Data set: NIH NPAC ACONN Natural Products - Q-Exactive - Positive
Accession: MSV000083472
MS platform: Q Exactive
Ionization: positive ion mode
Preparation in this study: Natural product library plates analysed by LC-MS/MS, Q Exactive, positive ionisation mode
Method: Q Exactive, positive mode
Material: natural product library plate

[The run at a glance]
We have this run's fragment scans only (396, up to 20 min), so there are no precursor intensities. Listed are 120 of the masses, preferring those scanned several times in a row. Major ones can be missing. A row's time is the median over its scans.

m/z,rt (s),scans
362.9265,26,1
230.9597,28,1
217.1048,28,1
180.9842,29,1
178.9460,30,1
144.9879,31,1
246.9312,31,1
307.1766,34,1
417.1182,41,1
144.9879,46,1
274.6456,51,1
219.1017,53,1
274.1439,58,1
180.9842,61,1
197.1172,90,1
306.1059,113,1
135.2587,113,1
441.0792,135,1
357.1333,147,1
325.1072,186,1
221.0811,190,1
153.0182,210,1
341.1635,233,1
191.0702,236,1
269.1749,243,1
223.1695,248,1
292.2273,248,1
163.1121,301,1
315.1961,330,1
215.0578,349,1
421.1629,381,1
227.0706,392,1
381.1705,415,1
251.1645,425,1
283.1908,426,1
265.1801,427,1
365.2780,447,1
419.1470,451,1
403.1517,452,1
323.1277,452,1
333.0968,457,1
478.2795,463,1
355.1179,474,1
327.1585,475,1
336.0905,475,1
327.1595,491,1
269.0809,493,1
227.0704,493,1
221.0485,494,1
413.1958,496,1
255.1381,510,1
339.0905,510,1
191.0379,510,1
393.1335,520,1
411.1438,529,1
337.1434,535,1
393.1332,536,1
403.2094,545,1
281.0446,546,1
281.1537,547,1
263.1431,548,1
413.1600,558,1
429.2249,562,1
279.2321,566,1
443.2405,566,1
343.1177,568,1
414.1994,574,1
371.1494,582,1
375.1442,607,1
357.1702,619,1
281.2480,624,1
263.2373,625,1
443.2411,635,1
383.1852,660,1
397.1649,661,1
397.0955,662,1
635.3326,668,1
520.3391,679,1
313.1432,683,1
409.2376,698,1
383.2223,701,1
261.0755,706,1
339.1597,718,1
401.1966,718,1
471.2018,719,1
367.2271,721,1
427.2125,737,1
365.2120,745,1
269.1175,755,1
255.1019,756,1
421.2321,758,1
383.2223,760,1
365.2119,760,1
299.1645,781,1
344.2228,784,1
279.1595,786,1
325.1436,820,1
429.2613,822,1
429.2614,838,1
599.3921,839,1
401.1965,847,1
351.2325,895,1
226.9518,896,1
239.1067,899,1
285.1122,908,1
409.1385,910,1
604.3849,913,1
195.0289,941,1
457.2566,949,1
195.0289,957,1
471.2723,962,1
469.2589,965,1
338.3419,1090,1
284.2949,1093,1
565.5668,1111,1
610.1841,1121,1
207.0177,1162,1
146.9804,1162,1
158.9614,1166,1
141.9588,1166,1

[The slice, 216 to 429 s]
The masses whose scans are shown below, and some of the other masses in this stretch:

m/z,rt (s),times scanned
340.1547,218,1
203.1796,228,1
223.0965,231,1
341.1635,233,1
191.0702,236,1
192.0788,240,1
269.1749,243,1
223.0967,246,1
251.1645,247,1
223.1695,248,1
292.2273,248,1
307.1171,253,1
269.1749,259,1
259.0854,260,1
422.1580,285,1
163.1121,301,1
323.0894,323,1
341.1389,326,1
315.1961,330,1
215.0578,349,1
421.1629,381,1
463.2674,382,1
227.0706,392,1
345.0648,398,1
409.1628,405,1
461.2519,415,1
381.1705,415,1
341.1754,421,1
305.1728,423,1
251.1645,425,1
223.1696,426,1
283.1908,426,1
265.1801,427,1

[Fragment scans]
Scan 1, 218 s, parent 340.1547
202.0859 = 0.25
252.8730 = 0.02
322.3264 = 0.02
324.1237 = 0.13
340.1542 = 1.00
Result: Likely papaverine, COc1ccc(Cc2nccc3cc(OC)c(OC)cc23)cc1OC or a close isomer (C20H21NO4, [M+H]+). Likely class: Isoquinolines and derivatives.
Possible structures for C20H21NO4 [M+H]+ (probability):
- papaverine, COc1ccc(Cc2nccc3cc(OC)c(OC)cc23)cc1OC, p=0.44
- COc1ccc(Cc2cncc3cc(OC)c(OC)cc23)cc1OC, p=0.23
- 3-[(3,4-dimethoxyphenyl)methyl]-6,7-dimethoxyisoquinoline, COc1ccc(Cc2cc3cc(OC)c(OC)cc3cn2)cc1OC, p=0.05
- something else, p=0.28
Annotated peaks:
- 202.0859 C12H12NO2+
- 324.1237 C19H18NO4+ loss of CH4
- 340.1542 precursor

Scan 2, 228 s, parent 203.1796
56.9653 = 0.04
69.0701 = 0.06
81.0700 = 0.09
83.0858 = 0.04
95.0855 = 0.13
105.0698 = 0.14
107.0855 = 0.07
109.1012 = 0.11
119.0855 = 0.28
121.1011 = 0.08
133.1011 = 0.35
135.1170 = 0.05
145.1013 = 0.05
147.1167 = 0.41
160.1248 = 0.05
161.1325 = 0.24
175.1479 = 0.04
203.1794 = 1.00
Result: Composition C15H23+; not identified further.
Annotated peaks:
- 69.0701 C5H9+
- 81.0700 C6H9+
- 83.0858 C6H11+
- 95.0855 C7H11+
- 105.0698 C8H9+ loss of C7H14
- 107.0855 C8H11+ loss of C7H12
- 109.1012 C8H13+ loss of C7H10
- 119.0855 C9H11+ loss of C6H12
- 121.1011 C9H13+ loss of C6H10
- 133.1011 C10H13+ loss of C5H10
- 135.1170 C10H15+ loss of C5H8
- 145.1013 C11H13+ loss of C4H10
- 147.1167 C11H15+ loss of C4H8
- 160.1248 C12H16+•
- 161.1325 C12H17+ loss of C3H6
- 175.1479 C13H19+ loss of C2H4
- 203.1794 precursor

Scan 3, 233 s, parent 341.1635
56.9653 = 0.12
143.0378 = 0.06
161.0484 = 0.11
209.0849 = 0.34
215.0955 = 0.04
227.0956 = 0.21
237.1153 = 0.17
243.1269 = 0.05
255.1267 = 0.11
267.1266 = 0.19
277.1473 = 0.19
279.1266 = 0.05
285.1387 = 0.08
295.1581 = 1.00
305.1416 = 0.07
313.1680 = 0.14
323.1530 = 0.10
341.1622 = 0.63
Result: Reads as calcium adduct ion (CaC16H29O5+).

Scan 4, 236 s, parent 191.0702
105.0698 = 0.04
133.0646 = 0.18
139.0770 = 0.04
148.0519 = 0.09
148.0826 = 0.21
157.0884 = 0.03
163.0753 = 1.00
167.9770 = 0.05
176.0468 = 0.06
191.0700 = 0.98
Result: Composition C11H11O3+; not identified further. Likely class: Cinnamic acids and derivatives.
Annotated peaks:
- 105.0698 C8H9+ loss of C3H2O3
- 133.0646 C9H9O+ loss of C2H2O2
- 163.0753 C10H11O2+ loss of CO
- 191.0700 precursor

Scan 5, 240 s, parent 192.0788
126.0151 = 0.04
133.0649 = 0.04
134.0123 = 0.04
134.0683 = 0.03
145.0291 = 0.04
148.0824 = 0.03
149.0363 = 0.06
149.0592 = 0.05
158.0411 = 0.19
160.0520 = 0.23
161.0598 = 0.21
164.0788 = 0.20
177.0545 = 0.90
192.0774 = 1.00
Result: Tentative formulas, best first: C8H15ClNO2+ 0.09. Mass differences fit CH4O to 160.0520.

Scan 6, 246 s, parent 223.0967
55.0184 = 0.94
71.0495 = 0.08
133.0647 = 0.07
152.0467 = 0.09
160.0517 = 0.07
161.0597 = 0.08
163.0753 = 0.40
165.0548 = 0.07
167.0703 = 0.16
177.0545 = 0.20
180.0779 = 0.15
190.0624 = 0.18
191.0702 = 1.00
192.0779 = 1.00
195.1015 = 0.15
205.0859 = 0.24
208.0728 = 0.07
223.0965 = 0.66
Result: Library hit: 3,4,5-trimethoxycinnamic aldehyde; C12H14O4; [M+H]+; COc1cc(C=CC=O)cc(OC)c1OC. Class: Cinnamaldehydes.
Annotated peaks:
- 55.0184 C3H3O+
- 133.0647 C9H9O+ loss of C3H6O3
- 161.0597 C10H9O2+ loss of C2H6O2
- 163.0753 C10H11O2+ loss of C2H4O2
- 165.0548 C9H9O3+ loss of C3H6O
- 167.0703 C9H11O3+ from *c1cc(OC)c(OC)c(OC)c1
- 177.0545 C10H9O3+ feruloyl acylium
- 180.0779 C10H12O3+•
- 190.0624 C11H10O3+•
- 191.0702 C11H11O3+ loss of CH4O
- 192.0779 C11H12O3+•
- 195.1015 C11H15O3+ loss of CO
- 205.0859 C12H13O3+ loss of H2O
- 223.0965 precursor

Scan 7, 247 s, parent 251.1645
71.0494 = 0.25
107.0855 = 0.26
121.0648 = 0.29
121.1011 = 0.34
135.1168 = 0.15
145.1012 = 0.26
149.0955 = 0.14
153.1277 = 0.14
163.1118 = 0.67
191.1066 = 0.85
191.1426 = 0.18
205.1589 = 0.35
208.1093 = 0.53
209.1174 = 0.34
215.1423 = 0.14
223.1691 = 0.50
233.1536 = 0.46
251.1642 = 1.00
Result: Composition C15H23O3+; not identified further. Likely class: Prenol lipids.
Annotated peaks:
- 71.0494 C4H7O+
- 107.0855 C8H11+
- 121.0648 C8H9O+
- 121.1011 C9H13+
- 135.1168 C10H15+
- 145.1012 C11H13+
- 149.0955 C10H13O+
- 153.1277 C10H17O+ loss of C5H6O2
- 163.1118 C11H15O+ loss of C4H8O2
- 191.1066 C12H15O2+ loss of C3H8O
- 191.1426 C13H19O+ loss of C2H4O2
- 205.1589 C14H21O+ loss of CH2O2
- 208.1093 C12H16O3+•
- 209.1174 C12H17O3+ loss of C3H6
- 215.1423 C15H19O+ loss of 2 H2O
- 223.1691 C14H23O2+ loss of CO
- 233.1536 C15H21O2+ loss of H2O
- 251.1642 precursor

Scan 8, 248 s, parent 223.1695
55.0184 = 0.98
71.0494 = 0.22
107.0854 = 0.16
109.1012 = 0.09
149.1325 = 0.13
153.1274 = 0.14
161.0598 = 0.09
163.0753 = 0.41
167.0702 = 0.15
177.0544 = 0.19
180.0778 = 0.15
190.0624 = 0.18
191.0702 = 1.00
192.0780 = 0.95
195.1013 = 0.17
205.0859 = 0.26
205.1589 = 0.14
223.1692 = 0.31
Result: Ion formula probably C14H23O2+. Much of the strong signal is not assigned to this ion.

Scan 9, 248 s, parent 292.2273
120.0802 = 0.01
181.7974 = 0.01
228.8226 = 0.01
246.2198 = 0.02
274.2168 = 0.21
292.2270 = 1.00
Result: Likely formula C18H29NO2 ([M+H]+, ion C18H30NO2+).
Possible structures (probability):
- CC12CCC3C(CCC4NC(=O)CCC43C)C1CCC2O as [M+H]+, p=0.11
- CC12CCC3C(CCC4C(=O)NCCC43C)C1CCC2O as [M+H]+, p=0.07
- CC12CCC3C(CCC45CC34CCC5=O)C1CCC2O as [M+NH4]+, p=0.05
- something else, p=0.77
Annotated peaks:
- 120.0802 C8H10N+
- 274.2168 C18H28NO+ loss of H2O
- 292.2270 precursor

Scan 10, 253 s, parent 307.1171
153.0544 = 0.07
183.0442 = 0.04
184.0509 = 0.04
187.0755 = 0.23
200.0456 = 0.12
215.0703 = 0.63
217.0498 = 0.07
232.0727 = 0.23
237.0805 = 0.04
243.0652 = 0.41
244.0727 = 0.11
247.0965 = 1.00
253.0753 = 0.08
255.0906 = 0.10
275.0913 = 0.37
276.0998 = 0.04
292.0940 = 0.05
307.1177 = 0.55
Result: Likely formula C16H18O6 ([M+H]+, ion C16H19O6+).
Possible structures for C16H18O6 [M+H]+ (probability):
- COc1cc(-c2cc(OC)c(O)c(OC)c2)cc(OC)c1O, p=0.29
- COc1cc(-c2cc(O)c(OC)c(OC)c2)cc(O)c1OC, p=0.11
- 4-(4-hydroxy-2,5-dimethoxyphenyl)-2,5-dimethoxyphenol, COc1cc(-c2cc(OC)c(O)cc2OC)c(OC)cc1O, p=0.07
- something else, p=0.53
Annotated peaks:
- 153.0544 C8H9O3+
- 187.0755 C12H11O2+
- 215.0703 C13H11O3+ loss of C3H8O3
- 217.0498 C12H9O4+ loss of C4H10O2
- 232.0727 C13H12O4+•
- 243.0652 C14H11O4+
- 244.0727 C14H12O4+•
- 247.0965 C14H15O4+ loss of C2H4O2
- 275.0913 C15H15O5+ loss of CH4O
- 307.1177 precursor

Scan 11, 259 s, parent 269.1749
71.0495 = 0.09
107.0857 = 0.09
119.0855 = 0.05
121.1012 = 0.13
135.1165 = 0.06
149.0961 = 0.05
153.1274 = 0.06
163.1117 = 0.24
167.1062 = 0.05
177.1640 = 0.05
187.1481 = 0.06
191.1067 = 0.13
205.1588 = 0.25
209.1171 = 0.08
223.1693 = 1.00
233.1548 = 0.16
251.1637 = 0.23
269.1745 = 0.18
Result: Likely formula C15H24O4 ([M+H]+, ion C15H25O4+). Likely class: Prenol lipids.
Possible structures for C15H24O4 [M+H]+ (probability):
- CC(C)C(=O)C1(C(C)CC(=O)O)CCC(C)C(=O)C1, p=0.30
- Calamusin D, CC1CC(=O)C(O)(C(C)C)C12CCC(C)(O)C(=O)C2, p=0.06
- CC(C)C1C(=O)C2C(C)C1(CC(=O)O)CCC2(C)O, p=0.04
- something else, p=0.60
Annotated peaks:
- 71.0495 C4H7O+
- 107.0857 C8H11+
- 119.0855 C9H11+
- 121.1012 C9H13+
- 135.1165 C10H15+
- 149.0961 C10H13O+
- 153.1274 C10H17O+
- 163.1117 C11H15O+
- 167.1062 C10H15O2+
- 177.1640 C13H21+ loss of C2H4O4
- 187.1481 C14H19+
- 191.1067 C12H15O2+
- 205.1588 C14H21O+ loss of CH2O2 + H2O
- 209.1171 C12H17O3+ loss of C3H8O
- 223.1693 C14H23O2+ loss of CH2O2
- 251.1637 C15H23O3+ loss of H2O
- 269.1745 precursor

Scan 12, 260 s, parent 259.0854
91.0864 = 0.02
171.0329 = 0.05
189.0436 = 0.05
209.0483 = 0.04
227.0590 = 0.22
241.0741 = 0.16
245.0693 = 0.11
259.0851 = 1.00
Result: Reads as metal adduct ion.

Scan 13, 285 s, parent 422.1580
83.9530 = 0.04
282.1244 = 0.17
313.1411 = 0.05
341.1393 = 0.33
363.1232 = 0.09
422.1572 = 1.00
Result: Ion formula probably C22H25NNaO6+.
Possible structures for C22H25NO6 [M+Na]+ (probability):
- COc1cc2c(c(OC)c1OC)-c1ccc(=O)c(OC)cc1C(NC(C)=O)CC2, p=0.14
- Allocolchicin, COC(=O)c1ccc2c(c1)C(NC(C)=O)CCc1cc(OC)c(OC)c(OC)c1-2, p=0.14
- COC(=O)c1ccc2c(c1)-c1c(cc(OC)c(OC)c1OC)CCC2NC(C)=O (in silico), p=0.06
- COC(=O)c1ccc2c(c1)C(NC(C)=O)CCc1c-2cc(OC)c(OC)c1OC, p=0.04
- something else, p=0.62
Annotated peaks:
- 282.1244 C19H17NNa+
- 313.1411 C17H22NaO4+
- 341.1393 C20H21O5+ loss of C2H4NNaO
- 363.1232 C22H19O5+
- 422.1572 precursor

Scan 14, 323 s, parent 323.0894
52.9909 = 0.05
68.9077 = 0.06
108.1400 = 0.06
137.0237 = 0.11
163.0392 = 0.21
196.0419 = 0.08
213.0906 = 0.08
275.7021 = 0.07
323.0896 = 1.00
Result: Ion formula probably C17H16NaO5+.
Annotated peaks:
- 137.0237 C7H5O3+
- 163.0392 C9H7O3+
- 213.0906 C14H13O2+
- 323.0896 precursor

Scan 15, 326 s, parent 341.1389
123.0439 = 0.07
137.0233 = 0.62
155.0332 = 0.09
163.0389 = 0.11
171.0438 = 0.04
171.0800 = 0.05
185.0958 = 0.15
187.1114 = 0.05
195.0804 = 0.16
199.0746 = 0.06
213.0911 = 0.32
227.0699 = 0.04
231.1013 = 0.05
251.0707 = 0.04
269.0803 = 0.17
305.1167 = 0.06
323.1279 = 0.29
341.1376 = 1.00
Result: Composition C20H21O5+; not identified further.
Annotated peaks:
- 123.0439 C7H7O2+
- 137.0233 C7H5O3+
- 155.0332 C7H7O4+
- 163.0389 C9H7O3+
- 171.0438 C11H7O2+
- 171.0800 C12H11O+
- 185.0958 C13H13O+
- 187.1114 C13H15O+
- 195.0804 C14H11O+
- 199.0746 C13H11O2+
- 213.0911 C14H13O2+
- 227.0699 C14H11O3+
- 231.1013 C14H15O3+
- 251.0707 C16H11O3+ loss of C4H10O2
- 269.0803 C16H13O4+ loss of C4H8O
- 305.1167 C20H17O3+ loss of 2 H2O
- 323.1279 C20H19O4+ loss of H2O
- 341.1376 precursor

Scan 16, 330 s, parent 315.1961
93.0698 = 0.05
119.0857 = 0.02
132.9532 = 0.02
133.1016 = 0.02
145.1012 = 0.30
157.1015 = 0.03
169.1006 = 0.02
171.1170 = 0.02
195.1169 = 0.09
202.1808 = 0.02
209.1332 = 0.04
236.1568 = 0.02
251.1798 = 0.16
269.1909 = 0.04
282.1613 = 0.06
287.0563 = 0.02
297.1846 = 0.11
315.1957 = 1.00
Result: Composition C20H27O3+; not identified further.
Annotated peaks:
- 93.0698 C7H9+
- 119.0857 C9H11+
- 133.1016 C10H13+
- 145.1012 C11H13+
- 157.1015 C12H13+
- 169.1006 C13H13+
- 171.1170 C13H15+
- 195.1169 C15H15+
- 209.1332 C16H17+
- 251.1798 C19H23+ loss of CH2O2 + H2O
- 269.1909 C19H25O+ loss of CH2O2
- 282.1613 C19H22O2+•
- 297.1846 C20H25O2+ loss of H2O
- 315.1957 precursor

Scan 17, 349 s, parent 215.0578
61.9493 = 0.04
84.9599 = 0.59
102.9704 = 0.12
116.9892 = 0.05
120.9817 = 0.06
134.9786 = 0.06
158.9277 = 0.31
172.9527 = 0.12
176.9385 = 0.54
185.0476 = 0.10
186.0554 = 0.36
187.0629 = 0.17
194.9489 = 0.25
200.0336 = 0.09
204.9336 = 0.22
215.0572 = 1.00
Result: Reads as metal adduct ion.

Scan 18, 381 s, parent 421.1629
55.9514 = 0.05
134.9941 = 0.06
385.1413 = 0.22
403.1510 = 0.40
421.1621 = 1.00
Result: Composition C23H26NaO6+; not identified further.
Annotated peaks:
- 403.1510 C23H24NaO5+ loss of H2O
- 421.1621 precursor

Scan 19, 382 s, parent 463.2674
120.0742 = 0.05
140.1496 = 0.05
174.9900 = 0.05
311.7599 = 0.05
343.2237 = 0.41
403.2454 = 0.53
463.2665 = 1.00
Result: Composition C24H40NaO7+; not identified further.
Possible structures for C24H40O7 [M+Na]+ (probability):
- klysimplexin G, CC(=O)OC1(C)CCC(O)C(C)(O)CC2OC1C1C(C(C)C)CCC(C)(OC(C)=O)C21, p=0.25
- CC(=O)OC1CC(C)C2C3CC(C)(O)C(O)CCC(C)(OC(C)=O)C(O3)C2C1C(C)C (in silico), p=0.03
- CC(=O)OC1(C)CCC(O)C(C)CC2OC1C1C(C(C)C)C(O)CC(C)(OC(C)=O)C21 (in silico), p=0.03
- something else, p=0.69
Annotated peaks:
- 343.2237 C20H32NaO3+
- 403.2454 C22H36NaO5+ loss of C2H4O2
- 463.2665 precursor

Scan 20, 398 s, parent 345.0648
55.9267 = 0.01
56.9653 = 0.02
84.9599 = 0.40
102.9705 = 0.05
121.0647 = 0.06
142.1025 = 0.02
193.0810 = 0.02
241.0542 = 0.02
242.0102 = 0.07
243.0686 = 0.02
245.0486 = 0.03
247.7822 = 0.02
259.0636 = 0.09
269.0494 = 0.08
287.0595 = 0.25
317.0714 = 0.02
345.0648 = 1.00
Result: Mass differences fit C3H2O3 to 259.0636. Fragments with one fitting formula: 121.0647 C8H9O+.

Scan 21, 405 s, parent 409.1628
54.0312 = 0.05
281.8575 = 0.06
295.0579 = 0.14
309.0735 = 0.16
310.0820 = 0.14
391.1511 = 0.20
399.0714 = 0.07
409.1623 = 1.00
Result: Ion formula probably C22H26NaO6+.
Annotated peaks:
- 295.0579 C15H12NaO5+
- 309.0735 C16H14NaO5+
- 310.0820 C16H15NaO5+•
- 391.1511 C22H24NaO5+ loss of H2O
- 409.1623 precursor

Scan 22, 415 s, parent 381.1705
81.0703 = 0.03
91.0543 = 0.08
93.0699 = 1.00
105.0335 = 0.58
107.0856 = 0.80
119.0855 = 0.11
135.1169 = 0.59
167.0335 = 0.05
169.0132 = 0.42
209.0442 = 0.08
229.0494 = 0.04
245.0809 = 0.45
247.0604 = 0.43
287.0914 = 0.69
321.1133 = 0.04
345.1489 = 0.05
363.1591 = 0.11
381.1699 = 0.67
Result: Composition C23H25O5+; not identified further. Likely class: Benzene and substituted derivatives.
Annotated peaks:
- 91.0543 C7H7+
- 93.0699 C7H9+
- 105.0335 C7H5O+
- 107.0856 C8H11+
- 119.0855 C9H11+
- 135.1169 C10H15+
- 167.0335 C8H7O4+
- 169.0132 C7H5O5+
- 209.0442 C10H9O5+
- 245.0809 C14H13O4+
- 247.0604 C13H11O5+
- 287.0914 C16H15O5+ loss of C7H10
- 321.1133 C20H17O4+ loss of C3H8O
- 345.1489 C23H21O3+ loss of 2 H2O
- 363.1591 C23H23O4+ loss of H2O
- 381.1699 precursor

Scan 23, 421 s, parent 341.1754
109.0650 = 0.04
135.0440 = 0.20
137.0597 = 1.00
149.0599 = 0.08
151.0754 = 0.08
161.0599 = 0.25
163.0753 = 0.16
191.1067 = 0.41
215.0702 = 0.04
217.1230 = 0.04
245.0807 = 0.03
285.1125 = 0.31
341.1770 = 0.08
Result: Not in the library, but it fragments like Preglabridin (CC(C)=CCc1c(O)ccc2c1OCC(c1ccc(O)cc1O)C2) offset by +14.0157 = +CH2. Formula C21H24O4, [M+H]+. The link is tentative.
Annotated peaks:
- 109.0650 C7H9O+
- 135.0440 C8H7O2+
- 137.0597 C8H9O2+
- 149.0599 C9H9O2+
- 151.0754 C9H11O2+
- 161.0599 C10H9O2+
- 163.0753 C10H11O2+
- 191.1067 C12H15O2+
- 215.0702 C13H11O3+
- 285.1125 C17H17O4+ loss of C4H8
- 341.1770 precursor

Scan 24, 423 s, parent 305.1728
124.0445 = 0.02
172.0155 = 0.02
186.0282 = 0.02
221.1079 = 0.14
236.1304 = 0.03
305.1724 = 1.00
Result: Composition C16H26NaO4+; not identified further. Another ion of the same compound would help confirm this.

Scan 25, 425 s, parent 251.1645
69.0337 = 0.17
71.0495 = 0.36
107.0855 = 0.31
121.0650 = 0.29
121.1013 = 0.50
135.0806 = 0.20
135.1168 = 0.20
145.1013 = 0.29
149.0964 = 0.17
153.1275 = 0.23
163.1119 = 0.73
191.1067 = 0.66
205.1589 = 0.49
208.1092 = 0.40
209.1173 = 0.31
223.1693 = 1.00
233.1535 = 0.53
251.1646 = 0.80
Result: Composition C15H23O3+; not identified further. Likely class: Prenol lipids.
Annotated peaks:
- 69.0337 C4H5O+
- 71.0495 C4H7O+
- 107.0855 C8H11+
- 121.0650 C8H9O+
- 121.1013 C9H13+
- 135.0806 C9H11O+
- 135.1168 C10H15+
- 145.1013 C11H13+
- 149.0964 C10H13O+
- 153.1275 C10H17O+ loss of C5H6O2
- 163.1119 C11H15O+ loss of C4H8O2
- 191.1067 C12H15O2+ loss of C3H8O
- 205.1589 C14H21O+ loss of CH2O2
- 208.1092 C12H16O3+•
- 209.1173 C12H17O3+ loss of C3H6
- 223.1693 C14H23O2+ loss of CO
- 233.1535 C15H21O2+ loss of H2O
- 251.1646 precursor

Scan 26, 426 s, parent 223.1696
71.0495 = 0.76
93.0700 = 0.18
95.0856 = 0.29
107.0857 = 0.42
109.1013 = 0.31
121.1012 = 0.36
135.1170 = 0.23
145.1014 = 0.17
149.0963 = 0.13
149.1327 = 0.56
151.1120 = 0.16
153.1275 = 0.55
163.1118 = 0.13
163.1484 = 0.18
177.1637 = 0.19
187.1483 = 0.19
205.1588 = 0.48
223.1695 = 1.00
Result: Composition C14H23O2+; not identified further.
Annotated peaks:
- 71.0495 C4H7O+
- 93.0700 C7H9+
- 95.0856 C7H11+
- 107.0857 C8H11+
- 109.1013 C8H13+
- 121.1012 C9H13+
- 135.1170 C10H15+ loss of C4H8O2
- 145.1014 C11H13+
- 149.0963 C10H13O+ loss of C4H10O
- 149.1327 C11H17+ loss of C3H6O2
- 151.1120 C10H15O+ loss of C4H8O
- 153.1275 C10H17O+ loss of C4H6O
- 163.1118 C11H15O+ loss of C3H8O
- 163.1484 C12H19+ loss of C2H4O2
- 177.1637 C13H21+ loss of CH2O2
- 187.1483 C14H19+ loss of 2 H2O
- 205.1588 C14H21O+ loss of H2O
- 223.1695 precursor

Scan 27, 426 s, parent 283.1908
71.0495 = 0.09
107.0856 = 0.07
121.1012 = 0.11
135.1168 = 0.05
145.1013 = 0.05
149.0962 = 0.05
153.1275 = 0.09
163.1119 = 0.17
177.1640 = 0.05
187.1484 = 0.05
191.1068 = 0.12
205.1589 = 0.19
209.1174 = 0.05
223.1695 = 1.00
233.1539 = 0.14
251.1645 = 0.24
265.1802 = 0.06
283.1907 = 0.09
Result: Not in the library, but it fragments like 3-[4-methyl-1-(2-methylpropanoyl)-3-oxocyclohexyl]butanoic acid (CC(C)C(=O)C1(C(C)CC(=O)O)CCC(C)C(=O)C1) offset by +14.0157 = +CH2. Likely C16H26O4, observed as [M+H]+. Probably one more CH2 (methylated form or homolog); the site is not known. The scaffold is a hypothesis.
Annotated peaks:
- 71.0495 C4H7O+
- 107.0856 C8H11+
- 121.1012 C9H13+
- 135.1168 C10H15+
- 145.1013 C11H13+
- 149.0962 C10H13O+
- 153.1275 C10H17O+
- 163.1119 C11H15O+
- 177.1640 C13H21+
- 187.1484 C14H19+
- 205.1589 C14H21O+ loss of C2H6O3
- 209.1174 C12H17O3+ loss of C4H10O
- 223.1695 C14H23O2+ loss of C2H4O2
- 233.1539 C15H21O2+
- 251.1645 C15H23O3+ loss of CH4O
- 265.1802 C16H25O3+ loss of H2O
- 283.1907 precursor

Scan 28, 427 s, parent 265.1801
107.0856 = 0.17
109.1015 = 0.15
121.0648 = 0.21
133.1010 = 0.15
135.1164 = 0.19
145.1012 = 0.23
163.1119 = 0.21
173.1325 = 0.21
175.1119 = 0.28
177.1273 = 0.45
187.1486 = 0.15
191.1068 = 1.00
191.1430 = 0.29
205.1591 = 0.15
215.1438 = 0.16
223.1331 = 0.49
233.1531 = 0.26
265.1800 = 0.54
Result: Appears at about the same time as scan 27, and the two masses fit one molecule, C16H26O4, as [M+H]+ there and [M+H-H2O]+ here. The ion is then C16H25O3+.
Annotated peaks:
- 107.0856 C8H11+
- 109.1015 C8H13+
- 121.0648 C8H9O+
- 133.1010 C10H13+
- 135.1164 C10H15+
- 145.1012 C11H13+
- 163.1119 C11H15O+
- 173.1325 C13H17+ loss of C3H8O3
- 175.1119 C12H15O+ loss of C4H10O2
- 177.1273 C12H17O+ loss of C4H8O2
- 187.1486 C14H19+ loss of C2H6O3
- 191.1068 C12H15O2+ loss of C4H10O
- 191.1430 C13H19O+ loss of C3H6O2
- 205.1591 C14H21O+ loss of C2H4O2
- 215.1438 C15H19O+
- 223.1331 C13H19O3+ loss of C3H6
- 233.1531 C15H21O2+ loss of CH4O
- 265.1800 precursor

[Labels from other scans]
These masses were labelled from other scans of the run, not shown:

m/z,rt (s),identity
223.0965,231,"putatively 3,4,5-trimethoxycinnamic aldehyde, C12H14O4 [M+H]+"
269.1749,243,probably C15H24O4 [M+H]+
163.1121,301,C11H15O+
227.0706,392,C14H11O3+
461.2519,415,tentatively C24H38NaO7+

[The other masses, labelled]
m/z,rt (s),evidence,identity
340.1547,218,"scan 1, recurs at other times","likely papaverine or an isomer, C20H21NO4 [M+H]+ (perhaps background, or a peak's tail)"
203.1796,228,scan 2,C15H23+
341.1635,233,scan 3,probably a calcium adduct ion
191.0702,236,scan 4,C11H11O3+
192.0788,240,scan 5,unknown
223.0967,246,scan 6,"putatively 3,4,5-trimethoxycinnamic aldehyde, C12H14O4 [M+H]+"
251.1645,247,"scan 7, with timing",probably [M+H-H2O]+ of the molecule that gives 269.1749 (C15H24O4)
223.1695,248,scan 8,tentatively C14H23O2+ (the spectrum may be mixed)
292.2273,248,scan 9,probably C18H29NO2 [M+H]+
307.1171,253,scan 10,probably C16H18O6 [M+H]+
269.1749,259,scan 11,probably C15H24O4 [M+H]+
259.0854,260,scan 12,probably a metal adduct ion
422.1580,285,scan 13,tentatively C22H25NNaO6+
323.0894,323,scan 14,tentatively C17H16NaO5+
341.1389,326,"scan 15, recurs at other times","C20H21O5+ (perhaps background, or a peak's tail)"
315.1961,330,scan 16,C20H27O3+
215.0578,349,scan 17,probably a metal adduct ion
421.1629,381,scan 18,C23H26NaO6+
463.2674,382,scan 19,C24H40NaO7+
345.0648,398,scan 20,unknown
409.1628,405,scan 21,tentatively C22H26NaO6+
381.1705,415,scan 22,C23H25O5+
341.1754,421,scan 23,probably C21H24O4 [M+H]+
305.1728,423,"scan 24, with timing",probably [M+Na]+ of the molecule that gives 283.1908 (C16H26O4)
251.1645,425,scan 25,C15H23O3+
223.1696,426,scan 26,C14H23O2+
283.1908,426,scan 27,probably C16H26O4 [M+H]+
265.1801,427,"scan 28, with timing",probably [M+H-H2O]+ of the molecule that gives 283.1908 (C16H26O4)

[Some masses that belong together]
- At 243 s, 2 masses probably come from one molecule, C15H24O4: 269.1749 [M+H]+ and 251.1645 [M+H-H2O]+.
- At 426 s, 3 masses probably come from one molecule, C16H26O4: 283.1908 [M+H]+, 305.1728 [M+Na]+ and 265.1801 [M+H-H2O]+.